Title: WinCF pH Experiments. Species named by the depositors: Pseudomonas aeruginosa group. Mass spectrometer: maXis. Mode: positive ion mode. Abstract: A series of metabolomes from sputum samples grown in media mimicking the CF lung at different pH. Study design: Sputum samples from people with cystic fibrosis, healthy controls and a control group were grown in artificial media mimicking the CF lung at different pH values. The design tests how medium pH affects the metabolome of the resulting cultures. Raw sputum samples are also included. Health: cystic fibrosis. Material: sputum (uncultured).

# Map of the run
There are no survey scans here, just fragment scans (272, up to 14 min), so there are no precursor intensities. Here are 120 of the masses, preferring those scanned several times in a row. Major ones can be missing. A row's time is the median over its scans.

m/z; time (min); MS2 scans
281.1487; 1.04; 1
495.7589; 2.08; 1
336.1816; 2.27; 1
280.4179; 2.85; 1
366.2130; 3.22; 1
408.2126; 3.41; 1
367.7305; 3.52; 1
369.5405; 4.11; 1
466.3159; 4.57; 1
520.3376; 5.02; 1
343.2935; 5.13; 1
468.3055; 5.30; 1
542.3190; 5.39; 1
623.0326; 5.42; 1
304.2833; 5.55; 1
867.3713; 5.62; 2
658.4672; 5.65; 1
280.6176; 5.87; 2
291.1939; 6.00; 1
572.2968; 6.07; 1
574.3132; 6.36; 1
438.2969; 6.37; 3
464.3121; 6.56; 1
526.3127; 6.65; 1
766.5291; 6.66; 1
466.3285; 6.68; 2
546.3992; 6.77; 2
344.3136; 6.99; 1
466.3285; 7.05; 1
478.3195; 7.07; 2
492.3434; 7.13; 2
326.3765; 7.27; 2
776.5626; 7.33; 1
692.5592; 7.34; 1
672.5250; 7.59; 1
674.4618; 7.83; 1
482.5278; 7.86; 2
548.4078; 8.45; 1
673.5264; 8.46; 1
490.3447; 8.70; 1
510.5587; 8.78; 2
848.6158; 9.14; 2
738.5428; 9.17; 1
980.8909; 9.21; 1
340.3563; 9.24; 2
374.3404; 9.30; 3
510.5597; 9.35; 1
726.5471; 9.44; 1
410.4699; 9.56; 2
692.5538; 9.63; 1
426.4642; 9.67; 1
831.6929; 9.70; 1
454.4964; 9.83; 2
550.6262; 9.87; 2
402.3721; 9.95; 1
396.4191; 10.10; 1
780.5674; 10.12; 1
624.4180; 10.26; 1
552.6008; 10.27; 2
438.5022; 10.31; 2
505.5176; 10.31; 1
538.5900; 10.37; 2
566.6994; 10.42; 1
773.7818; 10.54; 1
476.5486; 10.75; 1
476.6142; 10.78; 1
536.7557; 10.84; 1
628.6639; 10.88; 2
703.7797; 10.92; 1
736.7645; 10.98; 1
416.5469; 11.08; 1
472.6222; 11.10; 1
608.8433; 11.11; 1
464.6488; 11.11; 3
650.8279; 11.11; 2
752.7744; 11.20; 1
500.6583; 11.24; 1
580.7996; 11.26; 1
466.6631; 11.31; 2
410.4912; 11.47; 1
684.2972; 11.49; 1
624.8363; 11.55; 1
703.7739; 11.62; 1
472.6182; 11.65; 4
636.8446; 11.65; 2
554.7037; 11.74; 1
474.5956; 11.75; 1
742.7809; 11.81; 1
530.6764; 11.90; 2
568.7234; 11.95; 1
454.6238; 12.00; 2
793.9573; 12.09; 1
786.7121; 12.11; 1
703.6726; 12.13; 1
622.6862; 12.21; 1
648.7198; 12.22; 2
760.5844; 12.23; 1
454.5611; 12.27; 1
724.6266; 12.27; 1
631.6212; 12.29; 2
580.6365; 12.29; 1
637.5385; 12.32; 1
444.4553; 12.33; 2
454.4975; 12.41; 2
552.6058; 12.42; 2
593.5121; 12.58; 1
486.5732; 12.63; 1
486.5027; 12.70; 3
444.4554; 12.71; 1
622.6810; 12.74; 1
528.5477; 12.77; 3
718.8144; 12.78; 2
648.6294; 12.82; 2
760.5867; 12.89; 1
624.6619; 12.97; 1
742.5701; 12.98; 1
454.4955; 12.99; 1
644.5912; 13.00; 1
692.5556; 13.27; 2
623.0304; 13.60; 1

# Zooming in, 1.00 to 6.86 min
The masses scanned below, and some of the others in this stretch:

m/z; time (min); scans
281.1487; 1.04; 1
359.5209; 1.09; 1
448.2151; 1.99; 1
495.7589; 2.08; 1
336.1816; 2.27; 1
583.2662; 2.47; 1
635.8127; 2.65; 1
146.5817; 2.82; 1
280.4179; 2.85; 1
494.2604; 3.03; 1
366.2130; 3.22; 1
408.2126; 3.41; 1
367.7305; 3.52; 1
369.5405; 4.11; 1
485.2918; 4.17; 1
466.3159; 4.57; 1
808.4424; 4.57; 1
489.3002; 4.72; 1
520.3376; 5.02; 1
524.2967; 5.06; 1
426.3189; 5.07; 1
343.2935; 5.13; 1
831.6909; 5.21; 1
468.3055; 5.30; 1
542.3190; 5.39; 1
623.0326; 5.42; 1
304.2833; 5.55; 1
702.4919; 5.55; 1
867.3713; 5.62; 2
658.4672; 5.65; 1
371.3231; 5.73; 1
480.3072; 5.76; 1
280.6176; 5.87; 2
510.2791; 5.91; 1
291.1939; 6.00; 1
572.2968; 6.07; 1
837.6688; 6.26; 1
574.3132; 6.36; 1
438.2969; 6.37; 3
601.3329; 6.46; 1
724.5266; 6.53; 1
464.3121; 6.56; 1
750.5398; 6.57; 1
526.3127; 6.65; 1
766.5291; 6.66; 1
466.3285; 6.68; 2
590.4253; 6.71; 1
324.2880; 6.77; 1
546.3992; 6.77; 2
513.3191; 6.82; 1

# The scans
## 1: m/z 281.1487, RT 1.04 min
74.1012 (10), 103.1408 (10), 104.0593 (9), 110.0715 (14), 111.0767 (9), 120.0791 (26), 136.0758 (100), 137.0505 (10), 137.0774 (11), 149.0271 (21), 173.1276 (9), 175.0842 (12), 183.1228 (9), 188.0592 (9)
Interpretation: Ranked ion formulas (unconfirmed): C14H21N2O4+, score 0.15.

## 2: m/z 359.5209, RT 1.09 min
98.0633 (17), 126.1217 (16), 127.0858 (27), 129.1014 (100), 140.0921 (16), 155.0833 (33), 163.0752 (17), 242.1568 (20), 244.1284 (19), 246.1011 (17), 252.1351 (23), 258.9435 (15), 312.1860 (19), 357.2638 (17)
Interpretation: Fragments with one fitting formula: 140.0921 C5H10N5+.

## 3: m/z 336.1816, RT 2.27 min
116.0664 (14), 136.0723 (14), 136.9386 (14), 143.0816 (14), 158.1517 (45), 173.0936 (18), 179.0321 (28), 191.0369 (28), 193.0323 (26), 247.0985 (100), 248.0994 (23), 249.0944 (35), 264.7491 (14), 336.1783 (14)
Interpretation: Tentatively Hydroxychloroquine, CCN(CCO)CCCC(C)Nc1ccnc2cc(Cl)ccc12 (C18H26ClN3O, [M+H]+). Much of the strong signal is not assigned to this ion.

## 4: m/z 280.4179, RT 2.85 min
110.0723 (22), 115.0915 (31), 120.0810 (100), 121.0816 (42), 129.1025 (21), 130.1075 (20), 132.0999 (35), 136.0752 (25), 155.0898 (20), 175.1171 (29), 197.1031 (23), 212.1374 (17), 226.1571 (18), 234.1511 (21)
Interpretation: No confident match or formula.

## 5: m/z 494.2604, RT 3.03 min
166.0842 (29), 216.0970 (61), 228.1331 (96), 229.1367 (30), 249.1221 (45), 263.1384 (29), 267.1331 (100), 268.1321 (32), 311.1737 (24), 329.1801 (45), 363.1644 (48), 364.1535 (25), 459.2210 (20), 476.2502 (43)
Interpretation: Ion C23H36N5O7+, likely [M+H]+ of C23H35N5O7; structure open.
Chance of each structure for C23H35N5O7 [M+H]+:
  CC(C)CC(N)C(=O)NC(CC(N)=O)C(=O)NC(C(=O)NC(Cc1ccccc1)C(=O)O)C(C)O (in silico): 0.07
  CCC(C)C(N)C(=O)NC(CC(N)=O)C(=O)NC(C(=O)NC(Cc1ccccc1)C(=O)O)C(C)O (in silico): 0.05
  something else: 0.88
Peak formulas, by exact mass:
  476.2502 = C23H34N5O6+ (loss of H2O)
  459.2210 = C23H31N4O6+ (loss of H2O + NH3)
  363.1644 = C17H23N4O5+
  329.1801 = C14H25N4O5+
  268.1321 = C17H18NO2+
  267.1331 = C13H19N2O4+
  263.1384 = C14H19N2O3+
  249.1221 = C13H17N2O3+
  228.1331 = C10H18N3O3+
  216.0970 = C8H14N3O4+

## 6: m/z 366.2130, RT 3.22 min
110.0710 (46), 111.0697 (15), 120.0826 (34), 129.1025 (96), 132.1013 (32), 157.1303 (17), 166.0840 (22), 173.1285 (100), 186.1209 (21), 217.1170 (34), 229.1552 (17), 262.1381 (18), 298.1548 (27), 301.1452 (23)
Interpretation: Ion formula probably C17H28N5O4+. This spectrum alone may not be enough to confirm it.
Chance of each structure for C17H27N5O4 [M+H]+:
  CCC(C)C(NC(=O)C(N)Cc1cnc[nH]1)C(=O)N1CCCC1C(=O)O: 0.06
  CC(C)CC(NC(=O)C(N)Cc1cnc[nH]1)C(=O)N1CCCC1C(=O)O: 0.04
  something else: 0.90
Peak formulas, by exact mass:
  229.1552 = C11H21N2O3+
  217.1170 = C9H17N2O4+
  173.1285 = C8H17N2O2+
  166.0840 = C7H10N4O+•
  132.1013 = C6H14NO2+
  129.1025 = C6H13N2O+
  110.0710 = C5H8N3+

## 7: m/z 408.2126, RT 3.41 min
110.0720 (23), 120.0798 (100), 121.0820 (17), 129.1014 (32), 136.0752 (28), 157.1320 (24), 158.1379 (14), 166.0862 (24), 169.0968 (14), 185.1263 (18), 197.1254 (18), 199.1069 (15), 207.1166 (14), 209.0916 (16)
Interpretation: No confident match or formula.

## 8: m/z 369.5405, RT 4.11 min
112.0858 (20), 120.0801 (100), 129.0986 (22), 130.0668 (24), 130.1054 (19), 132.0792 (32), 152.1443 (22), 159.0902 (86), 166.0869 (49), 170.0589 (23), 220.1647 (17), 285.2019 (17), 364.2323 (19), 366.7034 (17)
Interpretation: Fragments with one fitting formula: 166.0869 C9H12NO2+, 120.0801 C8H10N+.

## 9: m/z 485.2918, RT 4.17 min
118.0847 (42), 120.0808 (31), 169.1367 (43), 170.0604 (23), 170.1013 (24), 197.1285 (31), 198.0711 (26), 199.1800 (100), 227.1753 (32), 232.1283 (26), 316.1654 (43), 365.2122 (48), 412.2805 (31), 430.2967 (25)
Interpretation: Fragments with one fitting formula: 120.0808 C8H10N+.

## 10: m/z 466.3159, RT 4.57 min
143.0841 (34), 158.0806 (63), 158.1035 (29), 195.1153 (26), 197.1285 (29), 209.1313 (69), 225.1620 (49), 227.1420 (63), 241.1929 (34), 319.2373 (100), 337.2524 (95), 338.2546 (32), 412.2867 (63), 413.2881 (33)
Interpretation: Composition C26H44NO6+; not identified further. Class: Steroids and steroid derivatives.
Peak formulas, by exact mass:
  413.2881 = C23H41O6+ (loss of C3H3N)
  412.2867 = C26H38NO3+ (loss of 3 H2O)
  337.2524 = C24H33O+
  227.1420 = C16H19O+
  209.1313 = C16H17+
  195.1153 = C15H15+
  158.0806 = C7H12NO3+

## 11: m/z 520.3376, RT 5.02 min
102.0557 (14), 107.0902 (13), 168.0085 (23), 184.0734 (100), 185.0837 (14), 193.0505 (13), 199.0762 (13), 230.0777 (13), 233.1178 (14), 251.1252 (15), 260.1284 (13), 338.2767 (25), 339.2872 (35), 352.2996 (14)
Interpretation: Ion C26H51NO7P+, likely [M+H]+ of C26H50NO7P; structure open. Class: Glycerophospholipids. A better scan would help confirm this.
Peak formulas, by exact mass:
  352.2996 = C25H38N+
  339.2872 = C21H39O3+
  260.1284 = C15H18NO3+
  233.1178 = C14H17O3+
  230.0777 = C6H17NO6P+
  199.0762 = C13H11O2+
  193.0505 = C10H9O4+
  185.0837 = C12H11NO+•
  184.0734 = C5H15NO4P+
  102.0557 = C4H8NO2+

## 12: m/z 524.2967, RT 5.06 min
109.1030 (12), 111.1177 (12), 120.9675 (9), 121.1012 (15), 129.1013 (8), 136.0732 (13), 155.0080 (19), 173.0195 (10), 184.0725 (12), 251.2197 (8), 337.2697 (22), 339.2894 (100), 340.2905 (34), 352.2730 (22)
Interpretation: Probably LPS 18:1, C24H46NO9P, as [M+H]+.
Peak formulas, by exact mass:
  339.2894 = C21H39O3+
  184.0725 = C5H15NO4P+
  121.1012 = C9H13+
  120.9675 = C2H2O4P+
  111.1177 = C8H15+

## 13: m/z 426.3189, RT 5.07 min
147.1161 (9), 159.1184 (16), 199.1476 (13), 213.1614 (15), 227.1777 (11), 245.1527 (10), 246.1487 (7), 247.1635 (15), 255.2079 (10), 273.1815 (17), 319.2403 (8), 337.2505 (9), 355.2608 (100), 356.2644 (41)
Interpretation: Likely cholic acid, CC(CCC(=O)O)C1CCC2C3C(O)CC4CC(O)CCC4(C)C3CC(O)C12C or a close isomer (C24H40O5, [M+NH4]+). Class: Steroids and steroid derivatives. A better scan would help confirm this.
Chance of each structure for C24H40O5 [M+NH4]+:
  cholic acid, CC(CCC(=O)O)C1CCC2C3C(O)CC4CC(O)CCC4(C)C3CC(O)C12C: 0.20
  Muricholic acid, CC(CCC(=O)O)C1CCC2C3C(O)C(O)C4CC(O)CCC4(C)C3CCC12C: 0.12
  1,3,12-Trihydroxycholan-24-oic acid, CC(CCC(=O)O)C1CCC2C3CCC4CC(O)CC(O)C4(C)C3CC(O)C12C: 0.07
  avicholic acid, CC(CCC(=O)O)C1C(O)CC2C3C(O)CC4CC(O)CCC4(C)C3CCC21C: 0.04
  CC(CCC(=O)O)C1CCC2C3C(O)CC4CCC(O)CC4(C)C3CC(O)C12C: 0.03
  something else: 0.54
Peak formulas, by exact mass:
  355.2608 = C24H35O2+
  337.2505 = C24H33O+
  227.1777 = C17H23+
  199.1476 = C15H19+
  147.1161 = C11H15+

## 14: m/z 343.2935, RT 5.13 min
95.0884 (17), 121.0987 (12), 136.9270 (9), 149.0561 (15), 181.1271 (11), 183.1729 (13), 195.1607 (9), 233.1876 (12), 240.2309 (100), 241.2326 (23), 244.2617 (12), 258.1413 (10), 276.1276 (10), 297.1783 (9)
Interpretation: Composition C19H39N2O3+; not identified further. A better scan would help confirm this.
Peak formulas, by exact mass:
  244.2617 = C15H34NO+ (loss of C4H5NO2)
  240.2309 = C15H30NO+
  183.1729 = C12H23O+

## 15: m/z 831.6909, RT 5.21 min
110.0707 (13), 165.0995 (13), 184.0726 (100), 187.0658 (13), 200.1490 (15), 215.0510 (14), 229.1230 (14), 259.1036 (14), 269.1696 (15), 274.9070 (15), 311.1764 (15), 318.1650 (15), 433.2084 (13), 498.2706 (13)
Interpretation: Ion formula probably C47H96N2O7P+. A better scan would help confirm this.

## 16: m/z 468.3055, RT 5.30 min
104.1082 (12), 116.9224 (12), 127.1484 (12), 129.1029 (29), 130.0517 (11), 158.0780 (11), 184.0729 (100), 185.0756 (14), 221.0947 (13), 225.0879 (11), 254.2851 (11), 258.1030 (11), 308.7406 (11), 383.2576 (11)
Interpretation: Fragments with one fitting formula: 129.1029 C6H13N2O+, 127.1484 C9H19+.

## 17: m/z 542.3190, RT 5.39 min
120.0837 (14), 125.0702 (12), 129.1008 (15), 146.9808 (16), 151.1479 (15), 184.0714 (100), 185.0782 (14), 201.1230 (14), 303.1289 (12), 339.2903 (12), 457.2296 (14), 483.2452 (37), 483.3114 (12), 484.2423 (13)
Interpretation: Ion formula probably C26H50NNaO7P+. This ion alone may not settle the call.
Peak formulas, by exact mass:
  484.2423 = C22H40NNaO7P+ (loss of C4H10)
  483.3114 = C26H46NO5P+•
  483.2452 = C23H41NaO7P+ (loss of C3H9N)
  457.2296 = C21H39NaO7P+ (loss of C5H11N)
  339.2903 = C21H39O3+
  185.0782 = C7H14NaO4+
  151.1479 = C11H19+
  146.9808 = C2H5NaO4P+

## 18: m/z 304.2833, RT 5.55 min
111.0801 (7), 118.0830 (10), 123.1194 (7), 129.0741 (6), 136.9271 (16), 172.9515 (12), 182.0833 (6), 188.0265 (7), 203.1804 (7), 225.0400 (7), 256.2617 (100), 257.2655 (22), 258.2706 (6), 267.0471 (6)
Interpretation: Ion formula probably C17H38NO3+. A better scan would help confirm this.
Peak formulas, by exact mass:
  256.2617 = C16H34NO+ (loss of CH4O2)
  111.0801 = C7H11O+

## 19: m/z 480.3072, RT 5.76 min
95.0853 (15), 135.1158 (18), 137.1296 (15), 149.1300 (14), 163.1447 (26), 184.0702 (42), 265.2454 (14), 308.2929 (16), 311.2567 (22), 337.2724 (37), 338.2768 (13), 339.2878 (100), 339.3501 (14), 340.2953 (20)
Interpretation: Ion formula probably C23H47NO7P+.
Peak formulas, by exact mass:
  339.2878 = C21H39O3+
  337.2724 = C21H37O3+
  311.2567 = C19H35O3+
  308.2929 = C20H38NO+
  135.1158 = C10H15+
  95.0853 = C7H11+

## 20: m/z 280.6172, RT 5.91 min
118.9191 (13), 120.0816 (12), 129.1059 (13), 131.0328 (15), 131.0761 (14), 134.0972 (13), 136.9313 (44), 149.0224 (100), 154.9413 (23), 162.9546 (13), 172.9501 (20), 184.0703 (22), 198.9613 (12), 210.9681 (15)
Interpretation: Not annotated.

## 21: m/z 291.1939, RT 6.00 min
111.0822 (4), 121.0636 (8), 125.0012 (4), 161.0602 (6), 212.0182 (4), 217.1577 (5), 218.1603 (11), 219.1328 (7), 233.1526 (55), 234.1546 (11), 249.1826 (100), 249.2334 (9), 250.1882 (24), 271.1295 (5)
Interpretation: Composition C18H27O3+; not identified further. A better scan would help confirm this.

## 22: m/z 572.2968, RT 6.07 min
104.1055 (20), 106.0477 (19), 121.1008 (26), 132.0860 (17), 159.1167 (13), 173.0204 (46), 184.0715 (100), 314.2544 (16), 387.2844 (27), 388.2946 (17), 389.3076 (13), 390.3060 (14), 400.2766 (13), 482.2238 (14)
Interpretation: Fragments with one fitting formula: 159.1167 C12H15+, 121.1008 C9H13+.

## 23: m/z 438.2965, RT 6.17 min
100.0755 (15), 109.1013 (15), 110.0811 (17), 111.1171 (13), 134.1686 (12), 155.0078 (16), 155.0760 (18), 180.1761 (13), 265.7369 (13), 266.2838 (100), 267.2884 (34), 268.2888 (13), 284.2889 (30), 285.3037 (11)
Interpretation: Ion formula probably C21H45NO6P+.

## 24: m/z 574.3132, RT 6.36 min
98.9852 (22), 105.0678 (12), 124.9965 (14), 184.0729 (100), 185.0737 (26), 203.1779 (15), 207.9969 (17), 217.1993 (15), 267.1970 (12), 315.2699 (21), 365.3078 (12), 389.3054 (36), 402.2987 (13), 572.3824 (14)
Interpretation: Ion formula probably C28H49NO9P+.
Chance of each structure for C28H50NO10P [M+H-H2O]+:
  2-(prostaglandin E2)-glycero-3-phosphocholine, CCCCCC(O)C=CC1C(O)CC(=O)C1CC=CCCCC(=O)OC(CO)COP(=O)([O-])OCC[N+](C)(C)C: 0.14
  2-(prostaglandin H2)-glycero-3-phosphocholine, CCCCCC(O)C=CC1C2CC(OO2)C1CC=CCCCC(=O)OC(CO)COP(=O)([O-])OCC[N+](C)(C)C: 0.11
  something else: 0.75
Peak formulas, by exact mass:
  402.2987 = C25H40NO3+
  389.3054 = C25H41O3+
  365.3078 = C26H39N+•
  315.2699 = C22H35O+
  203.1779 = C15H23+
  184.0729 = C5H15NO4P+

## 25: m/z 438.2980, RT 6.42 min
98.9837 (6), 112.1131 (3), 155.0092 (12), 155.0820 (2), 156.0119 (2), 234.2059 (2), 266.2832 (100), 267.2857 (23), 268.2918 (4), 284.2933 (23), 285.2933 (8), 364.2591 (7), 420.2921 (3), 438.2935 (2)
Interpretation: [M+H]+ of C21H44NO6P. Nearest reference: LPE O-16:1; the fit is partial. Double-bond position and branching are not determined.
Peak formulas, by exact mass:
  438.2935 = precursor
  364.2591 = C18H39NO4P+ (loss of C3H6O2)
  284.2933 = C18H38NO+
  266.2832 = C18H36N+
  155.0092 = C3H8O5P+
  98.9837 = H4O4P+

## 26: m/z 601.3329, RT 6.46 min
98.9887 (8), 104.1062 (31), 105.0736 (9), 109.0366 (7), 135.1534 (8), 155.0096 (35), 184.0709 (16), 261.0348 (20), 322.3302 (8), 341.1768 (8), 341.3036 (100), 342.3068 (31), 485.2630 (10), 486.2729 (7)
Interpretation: Probably LPI 18:0, C27H53O12P, as [M+H]+.
Peak formulas, by exact mass:
  485.2630 = C25H42O7P+
  341.3036 = C21H41O3+
  155.0096 = C3H8O5P+

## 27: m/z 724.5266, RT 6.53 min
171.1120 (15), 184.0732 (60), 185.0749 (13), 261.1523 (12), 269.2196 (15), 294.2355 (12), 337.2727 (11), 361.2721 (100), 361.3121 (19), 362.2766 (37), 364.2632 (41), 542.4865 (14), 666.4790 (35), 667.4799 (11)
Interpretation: Precursor ion composition C41H75NO7P+; no structure assigned.
Peak formulas, by exact mass:
  364.2632 = C25H34NO+
  361.3121 = C24H41O2+
  361.2721 = C23H37O3+
  337.2727 = C21H37O3+
  261.1523 = C19H19N+•
  184.0732 = C5H15NO4P+

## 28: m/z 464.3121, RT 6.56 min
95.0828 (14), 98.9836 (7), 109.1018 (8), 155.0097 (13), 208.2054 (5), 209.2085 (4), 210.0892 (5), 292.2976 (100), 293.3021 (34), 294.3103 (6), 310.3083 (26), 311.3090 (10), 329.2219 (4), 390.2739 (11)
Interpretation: Ion C23H47NO6P+, likely [M+H]+ of C23H46NO6P; structure open.
Chance of each structure for C23H46NO6P [M+H]+:
  CCCCCC=CCC=CCCCCCCCCNCCOP(=O)(O)OCC(O)CO (in silico): 0.14
  something else: 0.86
Peak formulas, by exact mass:
  390.2739 = C20H41NO4P+ (loss of C3H6O2)
  329.2219 = C18H34O3P+
  310.3083 = C20H40NO+
  292.2976 = C20H38N+
  210.0892 = C7H17NO4P+
  208.2054 = C14H26N+
  155.0097 = C3H8O5P+
  109.1018 = C8H13+
  98.9836 = H4O4P+

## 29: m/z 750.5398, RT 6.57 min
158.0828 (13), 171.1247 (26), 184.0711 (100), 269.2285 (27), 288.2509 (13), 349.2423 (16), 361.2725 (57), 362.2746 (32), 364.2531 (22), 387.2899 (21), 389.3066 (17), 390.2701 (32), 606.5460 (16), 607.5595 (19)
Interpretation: Ion formula probably C43H77NO7P+. A better scan would help confirm this.

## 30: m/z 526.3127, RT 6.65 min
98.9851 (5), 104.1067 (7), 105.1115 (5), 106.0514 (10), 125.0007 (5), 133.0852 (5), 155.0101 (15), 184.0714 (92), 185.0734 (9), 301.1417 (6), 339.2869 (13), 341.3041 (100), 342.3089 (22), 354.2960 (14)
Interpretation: Composition C24H49NO9P+; not identified further.

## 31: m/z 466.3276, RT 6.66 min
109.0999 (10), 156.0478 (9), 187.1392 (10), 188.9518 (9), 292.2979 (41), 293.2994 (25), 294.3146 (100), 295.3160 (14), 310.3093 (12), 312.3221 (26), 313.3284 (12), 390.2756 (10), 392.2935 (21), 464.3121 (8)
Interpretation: Tentatively the lipid LPE O-18:1 (C23H48NO6P, [M+H]+).
Peak formulas, by exact mass:
  392.2935 = C20H43NO4P+ (loss of C3H6O2)
  390.2756 = C20H41NO4P+ (loss of C3H8O2)
  310.3093 = C20H40NO+
  294.3146 = C20H40N+
  292.2979 = C20H38N+

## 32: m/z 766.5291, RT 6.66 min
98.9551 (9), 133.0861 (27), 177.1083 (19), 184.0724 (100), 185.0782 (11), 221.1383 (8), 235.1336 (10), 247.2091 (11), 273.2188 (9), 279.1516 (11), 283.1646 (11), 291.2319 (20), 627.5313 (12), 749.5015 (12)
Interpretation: Neutral losses: NH3 to 749.5015. Fragments with one fitting formula: 133.0861 C6H13O3+.

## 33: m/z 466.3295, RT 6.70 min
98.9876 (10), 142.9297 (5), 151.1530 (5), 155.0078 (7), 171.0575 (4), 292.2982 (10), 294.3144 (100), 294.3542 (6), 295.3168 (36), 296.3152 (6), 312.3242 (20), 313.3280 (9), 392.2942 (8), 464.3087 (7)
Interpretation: Ion C23H49NO6P+, likely [M+H]+ of C23H48NO6P; structure open.
Chance of each structure for C23H48NO6P [M+H]+:
  CCCCCCCCC=CCCCCCCCCNCCOP(=O)(O)OCC(O)CO (in silico): 0.09
  something else: 0.91
Peak formulas, by exact mass:
  392.2942 = C20H43NO4P+ (loss of C3H6O2)
  312.3242 = C20H42NO+
  294.3144 = C20H40N+
  292.2982 = C20H38N+

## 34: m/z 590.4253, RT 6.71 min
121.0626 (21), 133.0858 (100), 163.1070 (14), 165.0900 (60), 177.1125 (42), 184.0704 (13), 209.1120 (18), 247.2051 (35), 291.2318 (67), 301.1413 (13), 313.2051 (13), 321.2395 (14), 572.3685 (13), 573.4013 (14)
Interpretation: Ion C31H60NO9+, likely [M+NH4]+ of C31H56O9; structure open.
Chance of each structure for C31H56O9 [M+NH4]+:
  CCCCCCCCCc1ccc(OCCOCCOCCOCCOCCOCCOCCOCCO)cc1: 0.48
  CC(C)CCCCCCc1cccc(OCCOCCOCCOCCOCCOCCOCCOCCO)c1: 0.03
  something else: 0.49
Peak formulas, by exact mass:
  573.4013 = C31H57O9+ (loss of NH3)
  313.2051 = C20H27NO2+•
  301.1413 = C18H21O4+
  291.2318 = C19H31O2+
  247.2051 = C17H27O+
  165.0900 = C10H13O2+

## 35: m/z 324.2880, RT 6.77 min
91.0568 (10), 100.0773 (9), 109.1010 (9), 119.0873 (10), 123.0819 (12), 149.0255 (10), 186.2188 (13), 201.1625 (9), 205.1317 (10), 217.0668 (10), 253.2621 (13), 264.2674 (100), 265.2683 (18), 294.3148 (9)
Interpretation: Composition C20H38NO2+; not identified further. A better scan would help confirm this.
Peak formulas, by exact mass:
  264.2674 = C18H34N+ (loss of C2H4O2)
  109.1010 = C8H13+

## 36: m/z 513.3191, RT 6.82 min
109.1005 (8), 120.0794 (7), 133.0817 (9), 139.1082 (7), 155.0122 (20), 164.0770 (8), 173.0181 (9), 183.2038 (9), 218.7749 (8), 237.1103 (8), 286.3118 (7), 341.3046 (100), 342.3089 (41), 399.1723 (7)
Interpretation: Tentatively the lipid LPG 18:0 (C24H49O9P, [M+H]+).
Peak formulas, by exact mass:
  341.3046 = C21H41O3+
  237.1103 = C13H17O4+
  109.1005 = C8H13+

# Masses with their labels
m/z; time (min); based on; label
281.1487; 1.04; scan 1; unassigned
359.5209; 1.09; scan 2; unassigned
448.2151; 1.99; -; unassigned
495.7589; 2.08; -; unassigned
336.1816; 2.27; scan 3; tentatively Hydroxychloroquine, C18H26ClN3O [M+H]+ (the spectrum may be mixed)
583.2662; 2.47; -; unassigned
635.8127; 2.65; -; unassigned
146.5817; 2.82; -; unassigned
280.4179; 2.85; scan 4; unassigned
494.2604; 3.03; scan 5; probably C23H35N5O7 [M+H]+
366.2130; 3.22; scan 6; tentatively C17H28N5O4+
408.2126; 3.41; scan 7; unassigned
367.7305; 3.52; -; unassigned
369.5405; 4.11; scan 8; unassigned
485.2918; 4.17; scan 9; unassigned
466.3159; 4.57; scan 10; C26H44NO6+
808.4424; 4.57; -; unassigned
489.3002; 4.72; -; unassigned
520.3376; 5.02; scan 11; probably C26H50NO7P [M+H]+
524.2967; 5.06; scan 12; likely LPS 18:1, C24H46NO9P [M+H]+
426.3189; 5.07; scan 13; likely cholic acid or an isomer, C24H40O5 [M+NH4]+
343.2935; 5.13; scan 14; probably C19H39N2O3+
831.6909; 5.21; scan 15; tentatively C47H96N2O7P+
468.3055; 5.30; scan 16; unassigned
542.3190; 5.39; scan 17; tentatively C26H50NNaO7P+
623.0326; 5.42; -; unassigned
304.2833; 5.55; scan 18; tentatively C17H38NO3+
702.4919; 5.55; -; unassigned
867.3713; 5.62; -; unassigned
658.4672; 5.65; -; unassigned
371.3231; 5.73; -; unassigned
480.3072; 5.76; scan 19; tentatively C23H47NO7P+
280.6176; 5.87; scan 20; unassigned
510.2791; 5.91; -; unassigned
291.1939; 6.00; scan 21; probably C18H27O3+
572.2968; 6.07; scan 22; unassigned
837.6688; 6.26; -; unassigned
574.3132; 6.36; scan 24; tentatively C28H49NO9P+
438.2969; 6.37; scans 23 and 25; tentatively LPE O-16:1 or an isomer, C21H44NO6P [M+H]+
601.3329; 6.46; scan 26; likely LPI 18:0, C27H53O12P [M+H]+
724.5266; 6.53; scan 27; C41H75NO7P+
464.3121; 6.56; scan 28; probably C23H46NO6P [M+H]+
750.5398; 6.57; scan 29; tentatively C43H77NO7P+
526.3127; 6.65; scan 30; probably C24H49NO9P+
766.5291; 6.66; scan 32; unassigned
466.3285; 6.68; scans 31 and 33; tentatively LPE O-18:1, C23H48NO6P [M+H]+
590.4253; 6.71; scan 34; probably C31H56O9 [M+NH4]+
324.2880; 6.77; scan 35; probably C20H38NO2+
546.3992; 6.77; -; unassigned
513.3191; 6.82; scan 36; tentatively LPG 18:0, C24H49O9P [M+H]+